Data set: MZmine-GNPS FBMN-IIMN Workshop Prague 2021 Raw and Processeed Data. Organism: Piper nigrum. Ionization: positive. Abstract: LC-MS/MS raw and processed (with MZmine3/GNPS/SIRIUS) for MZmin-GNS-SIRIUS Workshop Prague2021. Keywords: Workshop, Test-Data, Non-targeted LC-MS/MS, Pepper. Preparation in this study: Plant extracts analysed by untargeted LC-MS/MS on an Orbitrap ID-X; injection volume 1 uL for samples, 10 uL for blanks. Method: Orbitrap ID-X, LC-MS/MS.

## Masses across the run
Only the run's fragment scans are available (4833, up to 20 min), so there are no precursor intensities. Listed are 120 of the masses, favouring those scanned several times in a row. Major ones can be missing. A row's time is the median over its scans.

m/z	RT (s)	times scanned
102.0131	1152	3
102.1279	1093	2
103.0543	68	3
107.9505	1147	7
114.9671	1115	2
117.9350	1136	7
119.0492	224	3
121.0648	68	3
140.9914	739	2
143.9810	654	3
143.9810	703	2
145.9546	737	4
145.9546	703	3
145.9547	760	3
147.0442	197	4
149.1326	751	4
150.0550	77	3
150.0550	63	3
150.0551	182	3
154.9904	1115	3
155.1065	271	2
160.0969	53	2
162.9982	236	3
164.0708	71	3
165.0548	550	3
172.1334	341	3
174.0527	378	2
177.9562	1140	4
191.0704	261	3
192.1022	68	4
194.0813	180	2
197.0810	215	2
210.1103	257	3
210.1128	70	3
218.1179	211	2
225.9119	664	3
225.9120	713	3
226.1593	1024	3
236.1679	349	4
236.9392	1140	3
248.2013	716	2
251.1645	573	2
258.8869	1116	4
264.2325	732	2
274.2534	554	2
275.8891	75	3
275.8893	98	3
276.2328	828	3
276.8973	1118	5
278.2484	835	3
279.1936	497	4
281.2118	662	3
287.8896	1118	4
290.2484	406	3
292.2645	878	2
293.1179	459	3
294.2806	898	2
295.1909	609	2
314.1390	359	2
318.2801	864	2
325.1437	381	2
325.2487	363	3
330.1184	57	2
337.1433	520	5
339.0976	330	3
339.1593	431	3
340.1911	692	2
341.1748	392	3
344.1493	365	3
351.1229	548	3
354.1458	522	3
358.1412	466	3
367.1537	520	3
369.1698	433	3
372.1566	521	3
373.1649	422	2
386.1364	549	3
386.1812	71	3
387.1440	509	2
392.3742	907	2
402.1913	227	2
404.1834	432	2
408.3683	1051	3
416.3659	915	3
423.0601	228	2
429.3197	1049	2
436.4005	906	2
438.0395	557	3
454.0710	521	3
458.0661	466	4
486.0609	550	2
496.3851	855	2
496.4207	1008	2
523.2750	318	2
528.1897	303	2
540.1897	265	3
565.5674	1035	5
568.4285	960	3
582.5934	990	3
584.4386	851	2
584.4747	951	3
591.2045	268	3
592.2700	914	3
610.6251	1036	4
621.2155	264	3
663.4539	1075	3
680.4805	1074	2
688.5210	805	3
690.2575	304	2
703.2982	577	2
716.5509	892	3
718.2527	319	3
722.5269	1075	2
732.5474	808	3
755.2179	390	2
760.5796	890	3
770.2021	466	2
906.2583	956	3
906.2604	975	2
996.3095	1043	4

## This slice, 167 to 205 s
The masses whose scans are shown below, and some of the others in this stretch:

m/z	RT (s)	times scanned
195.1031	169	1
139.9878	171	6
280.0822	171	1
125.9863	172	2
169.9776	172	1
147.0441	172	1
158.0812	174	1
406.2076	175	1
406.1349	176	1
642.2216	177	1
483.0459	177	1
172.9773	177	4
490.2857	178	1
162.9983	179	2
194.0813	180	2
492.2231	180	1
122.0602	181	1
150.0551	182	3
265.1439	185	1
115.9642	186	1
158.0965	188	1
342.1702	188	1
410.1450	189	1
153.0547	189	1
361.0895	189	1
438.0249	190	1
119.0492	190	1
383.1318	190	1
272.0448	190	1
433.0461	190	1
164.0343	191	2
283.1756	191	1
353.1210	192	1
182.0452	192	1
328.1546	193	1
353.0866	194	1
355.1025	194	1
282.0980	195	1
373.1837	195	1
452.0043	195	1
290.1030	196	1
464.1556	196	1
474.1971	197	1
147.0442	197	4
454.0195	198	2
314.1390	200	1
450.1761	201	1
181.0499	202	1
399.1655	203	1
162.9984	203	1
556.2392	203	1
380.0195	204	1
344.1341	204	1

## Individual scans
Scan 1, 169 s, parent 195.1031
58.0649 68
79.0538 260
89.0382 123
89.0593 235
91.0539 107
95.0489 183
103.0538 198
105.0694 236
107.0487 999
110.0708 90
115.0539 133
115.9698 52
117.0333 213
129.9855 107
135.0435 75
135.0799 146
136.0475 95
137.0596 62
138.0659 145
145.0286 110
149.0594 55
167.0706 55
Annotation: C11H15O3+; most likely C11H14O3 as [M+H]+. No structure assigned.
Peak assignments:
  79.0538 C6H7+
  89.0382 C7H5+
  91.0539 C7H7+
  95.0489 C6H7O+
  103.0538 C8H7+
  105.0694 C8H9+
  107.0487 C7H7O+
  115.0539 C9H7+
  117.0333 C8H5O+
  135.0435 C8H7O2+
  135.0799 C9H11O+
  137.0596 C8H9O2+
  149.0594 C9H9O2+
  167.0706 C9H11O3+

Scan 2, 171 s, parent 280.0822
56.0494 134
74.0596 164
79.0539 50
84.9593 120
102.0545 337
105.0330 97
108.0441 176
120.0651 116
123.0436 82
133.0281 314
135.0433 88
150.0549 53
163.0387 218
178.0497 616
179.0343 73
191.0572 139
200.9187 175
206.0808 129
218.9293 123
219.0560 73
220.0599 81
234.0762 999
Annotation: Ion formula probably C13H14NO6+.
Peak assignments:
  56.0494 C3H6N+
  74.0596 C3H8NO+
  79.0539 C6H7+
  102.0545 C4H8NO2+
  105.0330 C7H5O+
  108.0441 C6H6NO+
  123.0436 C7H7O2+
  133.0281 C8H5O2+
  135.0433 C8H7O2+
  150.0549 C8H8NO2+
  163.0387 C9H7O3+
  178.0497 C9H8NO3+
  179.0343 C9H7O4+
  191.0572 C10H9NO3+•
  206.0808 C11H12NO3+
  220.0599 C11H10NO4+
  234.0762 C12H12NO4+

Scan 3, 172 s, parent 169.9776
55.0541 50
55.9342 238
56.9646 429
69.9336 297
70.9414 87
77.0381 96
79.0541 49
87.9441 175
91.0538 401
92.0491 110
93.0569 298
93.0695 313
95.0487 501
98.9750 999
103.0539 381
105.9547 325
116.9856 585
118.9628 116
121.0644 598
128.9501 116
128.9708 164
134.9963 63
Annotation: Likely inorganic or metal-containing ion.

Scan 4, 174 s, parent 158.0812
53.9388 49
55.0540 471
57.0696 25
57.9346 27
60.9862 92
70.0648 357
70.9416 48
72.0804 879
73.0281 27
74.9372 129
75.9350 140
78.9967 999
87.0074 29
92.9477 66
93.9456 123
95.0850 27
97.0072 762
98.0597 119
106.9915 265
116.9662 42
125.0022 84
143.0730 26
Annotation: Ion formula probably C7H12NO3+. This spectrum alone may not be enough to confirm it. Some main peaks are unassigned, so the spectrum may be mixed.

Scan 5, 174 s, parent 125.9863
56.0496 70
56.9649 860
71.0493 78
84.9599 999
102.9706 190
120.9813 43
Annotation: Probably not a sample metabolite as such: calcium adduct ion, CaC3H4NO2+.

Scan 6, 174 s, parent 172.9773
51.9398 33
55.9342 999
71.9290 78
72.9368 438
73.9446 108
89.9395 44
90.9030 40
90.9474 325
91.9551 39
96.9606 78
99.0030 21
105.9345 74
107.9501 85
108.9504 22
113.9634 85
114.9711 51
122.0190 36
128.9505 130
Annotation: Likely inorganic or metal-containing ion.

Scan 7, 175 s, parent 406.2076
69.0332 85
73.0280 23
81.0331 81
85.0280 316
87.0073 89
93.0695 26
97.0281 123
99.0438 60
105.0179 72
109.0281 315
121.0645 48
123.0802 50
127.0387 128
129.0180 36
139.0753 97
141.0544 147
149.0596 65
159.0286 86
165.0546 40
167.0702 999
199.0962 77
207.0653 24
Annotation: C18H32NO9+; most likely C18H28O9 as [M+NH4]+. No structure assigned.
Peak assignments:
  69.0332 C4H5O+
  81.0331 C5H5O+
  85.0280 C4H5O2+
  87.0073 C3H3O3+
  97.0281 C5H5O2+
  99.0438 C5H7O2+
  105.0179 C3H5O4+
  109.0281 C6H5O2+
  121.0645 C8H9O+
  123.0802 C8H11O+
  127.0387 C6H7O3+
  139.0753 C8H11O2+
  141.0544 C7H9O3+
  149.0596 C9H9O2+
  159.0286 C6H7O5+
  165.0546 C9H9O3+
  167.0702 C9H11O3+
  199.0962 C10H15O4+

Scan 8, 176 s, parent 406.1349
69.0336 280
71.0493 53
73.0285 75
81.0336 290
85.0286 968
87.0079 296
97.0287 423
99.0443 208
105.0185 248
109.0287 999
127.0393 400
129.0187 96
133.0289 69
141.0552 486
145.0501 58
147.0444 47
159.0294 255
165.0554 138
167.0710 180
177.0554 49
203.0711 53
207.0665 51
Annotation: C16H24NO11+; most likely C16H20O11 as [M+NH4]+. No structure assigned. Class: Organooxygen compounds.
Peak assignments:
  69.0336 C4H5O+
  71.0493 C4H7O+
  73.0285 C3H5O2+
  81.0336 C5H5O+
  85.0286 C4H5O2+
  87.0079 C3H3O3+
  97.0287 C5H5O2+
  99.0443 C5H7O2+
  105.0185 C3H5O4+
  109.0287 C6H5O2+
  127.0393 C6H7O3+
  129.0187 C5H5O4+
  133.0289 C8H5O2+
  141.0552 C7H9O3+
  145.0501 C6H9O4+
  147.0444 C9H7O2+
Ranked candidates for C16H20O11 [M+NH4]+:
  COc1cc(OC2OC(COC(=O)CC(=O)O)C(O)C(O)C2O)ccc1O (in silico), p=0.13
  not listed, p=0.87

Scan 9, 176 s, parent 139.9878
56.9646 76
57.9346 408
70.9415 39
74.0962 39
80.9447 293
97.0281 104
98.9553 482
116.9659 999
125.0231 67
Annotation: Likely inorganic or metal-containing ion.

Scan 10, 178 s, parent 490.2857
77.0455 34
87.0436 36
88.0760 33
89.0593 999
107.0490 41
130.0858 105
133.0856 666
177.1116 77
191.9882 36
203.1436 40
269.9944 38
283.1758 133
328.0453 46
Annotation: Small ions: 133.0856 C6H13O3+, 130.0858 C6H12NO2+, 89.0593 C4H9O2+.

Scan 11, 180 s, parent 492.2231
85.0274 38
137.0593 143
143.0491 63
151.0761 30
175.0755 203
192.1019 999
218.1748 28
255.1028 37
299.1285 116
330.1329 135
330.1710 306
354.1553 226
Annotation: C25H34NO9+; most likely C25H33NO9 as [M+H]+. No structure assigned. Class: Isoquinolines and derivatives.
Peak assignments:
  137.0593 C8H9O2+
  143.0491 C10H7O+
  175.0755 C11H11O2+
  192.1019 C11H14NO2+
  330.1329 C18H20NO5+

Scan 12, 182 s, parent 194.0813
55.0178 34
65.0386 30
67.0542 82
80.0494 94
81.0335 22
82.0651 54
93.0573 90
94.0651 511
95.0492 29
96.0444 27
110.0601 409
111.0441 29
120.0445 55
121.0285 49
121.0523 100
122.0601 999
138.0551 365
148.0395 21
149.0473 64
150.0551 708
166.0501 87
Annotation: Ion formula C10H12NO3+; adduct and structure open.
Peak assignments:
  67.0542 C5H7+
  80.0494 C5H6N+
  82.0651 C5H8N+
  94.0651 C6H8N+
  110.0601 C6H8NO+
  120.0445 C7H6NO+
  121.0285 C7H5O2+
  122.0601 C7H8NO+
  138.0551 C7H8NO2+
  150.0551 C8H8NO2+
  166.0501 C8H8NO3+

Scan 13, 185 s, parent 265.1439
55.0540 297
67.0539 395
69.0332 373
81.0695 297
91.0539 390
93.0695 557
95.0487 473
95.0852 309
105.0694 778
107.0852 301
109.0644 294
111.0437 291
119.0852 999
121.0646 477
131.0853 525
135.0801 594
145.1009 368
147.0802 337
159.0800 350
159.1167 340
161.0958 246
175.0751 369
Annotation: Ion formula C15H21O4+; adduct and structure open.
Peak assignments:
  55.0540 C4H7+
  67.0539 C5H7+
  69.0332 C4H5O+
  81.0695 C6H9+
  91.0539 C7H7+
  93.0695 C7H9+
  95.0487 C6H7O+
  95.0852 C7H11+
  105.0694 C8H9+
  107.0852 C8H11+
  109.0644 C7H9O+
  111.0437 C6H7O2+
  119.0852 C9H11+
  121.0646 C8H9O+
  131.0853 C10H11+
  135.0801 C9H11O+
  145.1009 C11H13+
  147.0802 C10H11O+
  159.0800 C11H11O+
  159.1167 C12H15+
  161.0958 C11H13O+
  175.0751 C11H11O2+

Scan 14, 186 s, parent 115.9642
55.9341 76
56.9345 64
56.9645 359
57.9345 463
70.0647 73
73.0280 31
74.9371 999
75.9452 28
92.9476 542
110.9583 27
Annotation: Probably not a sample metabolite as such: nickel adduct ion, NiC2H4NO+.

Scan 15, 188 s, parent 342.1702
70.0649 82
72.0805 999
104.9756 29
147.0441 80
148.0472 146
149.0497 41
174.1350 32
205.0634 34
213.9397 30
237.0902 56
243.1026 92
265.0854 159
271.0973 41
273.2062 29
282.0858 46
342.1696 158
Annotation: [M]+ of C20H24NO4; a weak lead is COC1=CC23CC[N+](C)(C)C(Cc4ccc(OC)c(O)c42)C3=CC1=O or something close to it.
Peak assignments:
  70.0649 C4H8N+
  72.0805 C4H10N+
  147.0441 C9H7O2+
  237.0902 C16H13O2+
  265.0854 C17H13O3+
  342.1696 C20H24NO4+ (precursor)
Ranked candidates:
  COC1=CC23CC[N+](C)(C)C(Cc4ccc(OC)c(O)c42)C3=CC1=O as [M]+, p=0.29
  COC1=CC2(CCN(C)C)C(=CC1=O)C=Cc1ccc(OC)c(O)c12 as [M+H]+, p=0.18
  not listed, p=0.53

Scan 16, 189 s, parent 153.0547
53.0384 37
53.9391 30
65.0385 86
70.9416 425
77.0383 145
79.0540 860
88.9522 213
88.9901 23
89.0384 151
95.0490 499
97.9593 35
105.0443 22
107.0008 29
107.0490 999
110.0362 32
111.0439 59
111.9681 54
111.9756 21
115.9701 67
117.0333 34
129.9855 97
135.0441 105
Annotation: C8H9O3+; most likely C8H8O3 as [M+H]+. No structure assigned.
Peak assignments:
  65.0385 C5H5+
  77.0383 C6H5+
  79.0540 C6H7+
  89.0384 C7H5+
  95.0490 C6H7O+
  107.0490 C7H7O+
  111.0439 C6H7O2+
  135.0441 C8H7O2+
Ranked candidates for C8H8O3 [M+H]+:
  2',3'-Dihydroxyacetophenone, CC(=O)c1cccc(O)c1O, p=0.47
  2',4'-dihydroxyacetophenone, CC(=O)c1ccc(O)cc1O, p=0.16
  2,6-dihydroxyacetophenone, CC(=O)c1c(O)cccc1O, p=0.05
  3',4'-Dihydroxyacetophenone, CC(=O)c1ccc(O)c(O)c1, p=0.04
  5-acetyl-6-methylpyran-2-one, CC(=O)c1ccc(=O)oc1C, p=0.04
  not listed, p=0.24

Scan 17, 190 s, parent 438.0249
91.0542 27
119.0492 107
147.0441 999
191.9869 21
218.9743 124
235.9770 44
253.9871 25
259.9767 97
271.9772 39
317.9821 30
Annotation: Likely inorganic or metal-containing ion.

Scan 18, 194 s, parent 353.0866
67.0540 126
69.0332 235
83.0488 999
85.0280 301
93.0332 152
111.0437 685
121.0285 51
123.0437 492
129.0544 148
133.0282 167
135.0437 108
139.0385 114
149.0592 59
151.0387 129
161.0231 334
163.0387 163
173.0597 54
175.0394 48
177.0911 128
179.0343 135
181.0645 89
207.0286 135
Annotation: C16H17O9+; most likely C16H16O9 as [M+H]+. No structure assigned.
Peak assignments:
  67.0540 C5H7+
  69.0332 C4H5O+
  83.0488 C5H7O+
  85.0280 C4H5O2+
  93.0332 C6H5O+
  111.0437 C6H7O2+
  121.0285 C7H5O2+
  123.0437 C7H7O2+
  129.0544 C6H9O3+
  133.0282 C8H5O2+
  135.0437 C8H7O2+
  139.0385 C7H7O3+
  149.0592 C9H9O2+
  151.0387 C8H7O3+
  161.0231 C9H5O3+
  163.0387 C9H7O3+
  173.0597 C11H9O2+
  175.0394 C10H7O3+
  177.0911 C11H13O2+
  179.0343 C9H7O4+
  181.0645 C13H9O+
  207.0286 C10H7O5+
Ranked candidates for C16H16O9 [M+H]+:
  Chlorogenoquinone (Not validated), O=C(C=CC1=CC(=O)C(=O)C=C1)OC1CC(O)(C(=O)O)CC(O)C1O, p=0.29
  not listed, p=0.71

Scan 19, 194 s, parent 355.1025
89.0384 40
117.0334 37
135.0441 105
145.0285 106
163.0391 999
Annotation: Chlorogenic Acid, C16H18O9, [M+H]+, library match (level 2). SMILES C(=O)(O)C1(O)CC(O)C(O)C(OC(=O)C=Cc2ccc(O)c(O)c2)C1 The spectrum does not separate it from Cryptochlorogenic acid (O=C(C=Cc1ccc(O)c(O)c1)OC1C(O)CC(O)(C(=O)O)CC1O). Compound class: Organic oxygen compounds > Organooxygen compounds.
Peak assignments:
  89.0384 C7H5+
  117.0334 C8H5O+
  135.0441 C8H7O2+
  145.0285 C9H5O2+
  163.0391 C9H7O3+

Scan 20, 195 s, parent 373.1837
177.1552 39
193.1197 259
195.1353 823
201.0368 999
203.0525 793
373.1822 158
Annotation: C16H30NaO8+; most likely C16H30O8 as [M+Na]+. No structure assigned. Class: Fatty Acyls.
Peak assignments:
  193.1197 C10H18NaO2+
  195.1353 C10H20NaO2+
  201.0368 C6H10NaO6+
  203.0525 C6H12NaO6+
  373.1822 C16H30NaO8+ (precursor)

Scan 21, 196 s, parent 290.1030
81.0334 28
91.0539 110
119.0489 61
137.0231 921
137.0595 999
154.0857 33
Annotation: Ion formula C15H16NO5+; adduct and structure open.
Peak assignments:
  91.0539 C7H7+
  119.0489 C8H7O+
  137.0231 C7H5O3+
  137.0595 C8H9O2+

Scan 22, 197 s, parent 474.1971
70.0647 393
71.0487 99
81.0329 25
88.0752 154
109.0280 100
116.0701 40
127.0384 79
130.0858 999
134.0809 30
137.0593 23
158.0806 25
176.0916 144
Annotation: Ion formula probably C21H32NO11+.
Peak assignments:
  70.0647 C4H8N+
  71.0487 C4H7O+
  88.0752 C4H10NO+
  109.0280 C6H5O2+
  116.0701 C5H10NO2+
  127.0384 C6H7O3+
  130.0858 C6H12NO2+
  176.0916 C7H14NO4+

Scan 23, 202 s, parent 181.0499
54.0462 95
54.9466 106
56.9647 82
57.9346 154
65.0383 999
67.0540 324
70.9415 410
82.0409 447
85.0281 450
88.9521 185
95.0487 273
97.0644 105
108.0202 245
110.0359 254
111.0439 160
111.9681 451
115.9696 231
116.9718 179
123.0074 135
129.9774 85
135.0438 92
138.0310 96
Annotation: [M+H-H2O]+ of C9H10O5; a weak lead is Syringic acid, COc1cc(C(=O)O)cc(OC)c1O or something close to it. Class: Benzene and substituted derivatives.
Peak assignments:
  65.0383 C5H5+
  67.0540 C5H7+
  85.0281 C4H5O2+
  95.0487 C6H7O+
  97.0644 C6H9O+
  108.0202 C6H4O2+•
  110.0359 C6H6O2+•
  111.0439 C6H7O2+
  135.0438 C8H7O2+
Ranked candidates for C9H10O5 [M+H-H2O]+:
  Syringic acid, COc1cc(C(=O)O)cc(OC)c1O, p=0.35
  3-Hydroxy-4,5-dimethoxybenzoic acid, COc1cc(C(=O)O)cc(O)c1OC, p=0.05
  not listed, p=0.60

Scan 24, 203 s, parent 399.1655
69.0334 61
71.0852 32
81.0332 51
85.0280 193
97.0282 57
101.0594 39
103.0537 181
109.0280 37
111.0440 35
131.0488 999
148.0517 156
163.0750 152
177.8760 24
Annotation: [M+H-H2O]+ of C19H28O10; a weak lead is COc1cc(C=CCO)ccc1OC(CO)COC1OC(CO)C(O)C(O)C1O or something close to it.
Peak assignments:
  69.0334 C4H5O+
  81.0332 C5H5O+
  85.0280 C4H5O2+
  97.0282 C5H5O2+
  103.0537 C8H7+
  131.0488 C9H7O+
  148.0517 C9H8O2+•
  163.0750 C10H11O2+
Ranked candidates for C19H28O10 [M+H-H2O]+:
  COc1cc(C=CCO)ccc1OC(CO)COC1OC(CO)C(O)C(O)C1O, p=0.14
  COc1cc(C=CCOC(CO)COC2OC(CO)C(O)C(O)C2O)ccc1O, p=0.04
  not listed, p=0.82

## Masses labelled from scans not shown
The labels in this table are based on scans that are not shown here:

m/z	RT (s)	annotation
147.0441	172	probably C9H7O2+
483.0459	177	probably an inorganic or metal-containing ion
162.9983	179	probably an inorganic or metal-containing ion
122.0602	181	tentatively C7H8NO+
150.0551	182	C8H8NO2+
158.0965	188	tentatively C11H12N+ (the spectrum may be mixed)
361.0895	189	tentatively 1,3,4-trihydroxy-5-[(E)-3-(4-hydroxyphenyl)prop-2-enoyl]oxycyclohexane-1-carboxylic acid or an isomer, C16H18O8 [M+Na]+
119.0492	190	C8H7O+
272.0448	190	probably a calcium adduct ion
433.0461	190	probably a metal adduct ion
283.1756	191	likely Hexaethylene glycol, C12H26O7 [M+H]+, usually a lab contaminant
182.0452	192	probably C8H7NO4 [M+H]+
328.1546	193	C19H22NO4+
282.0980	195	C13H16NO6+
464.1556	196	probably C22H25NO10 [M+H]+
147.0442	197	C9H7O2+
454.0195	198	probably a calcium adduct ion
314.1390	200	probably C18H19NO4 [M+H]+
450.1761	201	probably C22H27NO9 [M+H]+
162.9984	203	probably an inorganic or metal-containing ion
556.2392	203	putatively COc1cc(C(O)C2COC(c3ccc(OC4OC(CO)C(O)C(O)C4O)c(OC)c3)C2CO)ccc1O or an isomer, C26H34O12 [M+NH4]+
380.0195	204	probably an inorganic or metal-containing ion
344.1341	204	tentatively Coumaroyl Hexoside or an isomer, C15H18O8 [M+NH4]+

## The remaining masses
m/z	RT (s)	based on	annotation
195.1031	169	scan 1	probably C11H14O3 [M+H]+
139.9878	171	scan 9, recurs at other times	probably an inorganic or metal-containing ion (perhaps background, or a peak's tail)
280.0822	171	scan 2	tentatively C13H14NO6+
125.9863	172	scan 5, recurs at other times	probably a calcium adduct ion (perhaps background, or a peak's tail)
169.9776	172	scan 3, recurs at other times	probably an inorganic or metal-containing ion (perhaps background, or a peak's tail)
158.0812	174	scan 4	tentatively C7H12NO3+ (the spectrum may be mixed)
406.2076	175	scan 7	probably C18H28O9 [M+NH4]+
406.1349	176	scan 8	probably C16H20O11 [M+NH4]+
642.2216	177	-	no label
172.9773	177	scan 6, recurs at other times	probably an inorganic or metal-containing ion (perhaps background, or a peak's tail)
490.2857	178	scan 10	no label
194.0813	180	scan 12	C10H12NO3+
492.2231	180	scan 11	probably C25H33NO9 [M+H]+
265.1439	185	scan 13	C15H21O4+
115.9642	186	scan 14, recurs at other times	probably a nickel adduct ion (perhaps background, or a peak's tail)
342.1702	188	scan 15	tentatively COC1=CC23CC[N+](C)(C)C(Cc4ccc(OC)c(O)c42)C3=CC1=O or an isomer, C20H24NO4 [M]+
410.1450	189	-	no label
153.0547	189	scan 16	probably C8H8O3 [M+H]+
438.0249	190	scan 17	probably an inorganic or metal-containing ion
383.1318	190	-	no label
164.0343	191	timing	probably [M+H-H2O]+ of the molecule that gives 182.0452 (C8H7NO4)
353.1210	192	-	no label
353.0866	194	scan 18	probably C16H16O9 [M+H]+
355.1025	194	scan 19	putatively Chlorogenic Acid or an isomer, C16H18O9 [M+H]+
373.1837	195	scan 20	probably C16H30O8 [M+Na]+
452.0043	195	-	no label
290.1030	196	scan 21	C15H16NO5+
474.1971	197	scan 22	tentatively C21H32NO11+
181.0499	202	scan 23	tentatively Syringic acid or an isomer, C9H10O5 [M+H-H2O]+
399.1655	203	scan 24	tentatively COc1cc(C=CCO)ccc1OC(CO)COC1OC(CO)C(O)C(O)C1O or an isomer, C19H28O10 [M+H-H2O]+

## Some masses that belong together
- At 192 s, 2 masses probably come from one molecule, C8H7NO4: 182.0452 [M+H]+ and 164.0343 [M+H-H2O]+.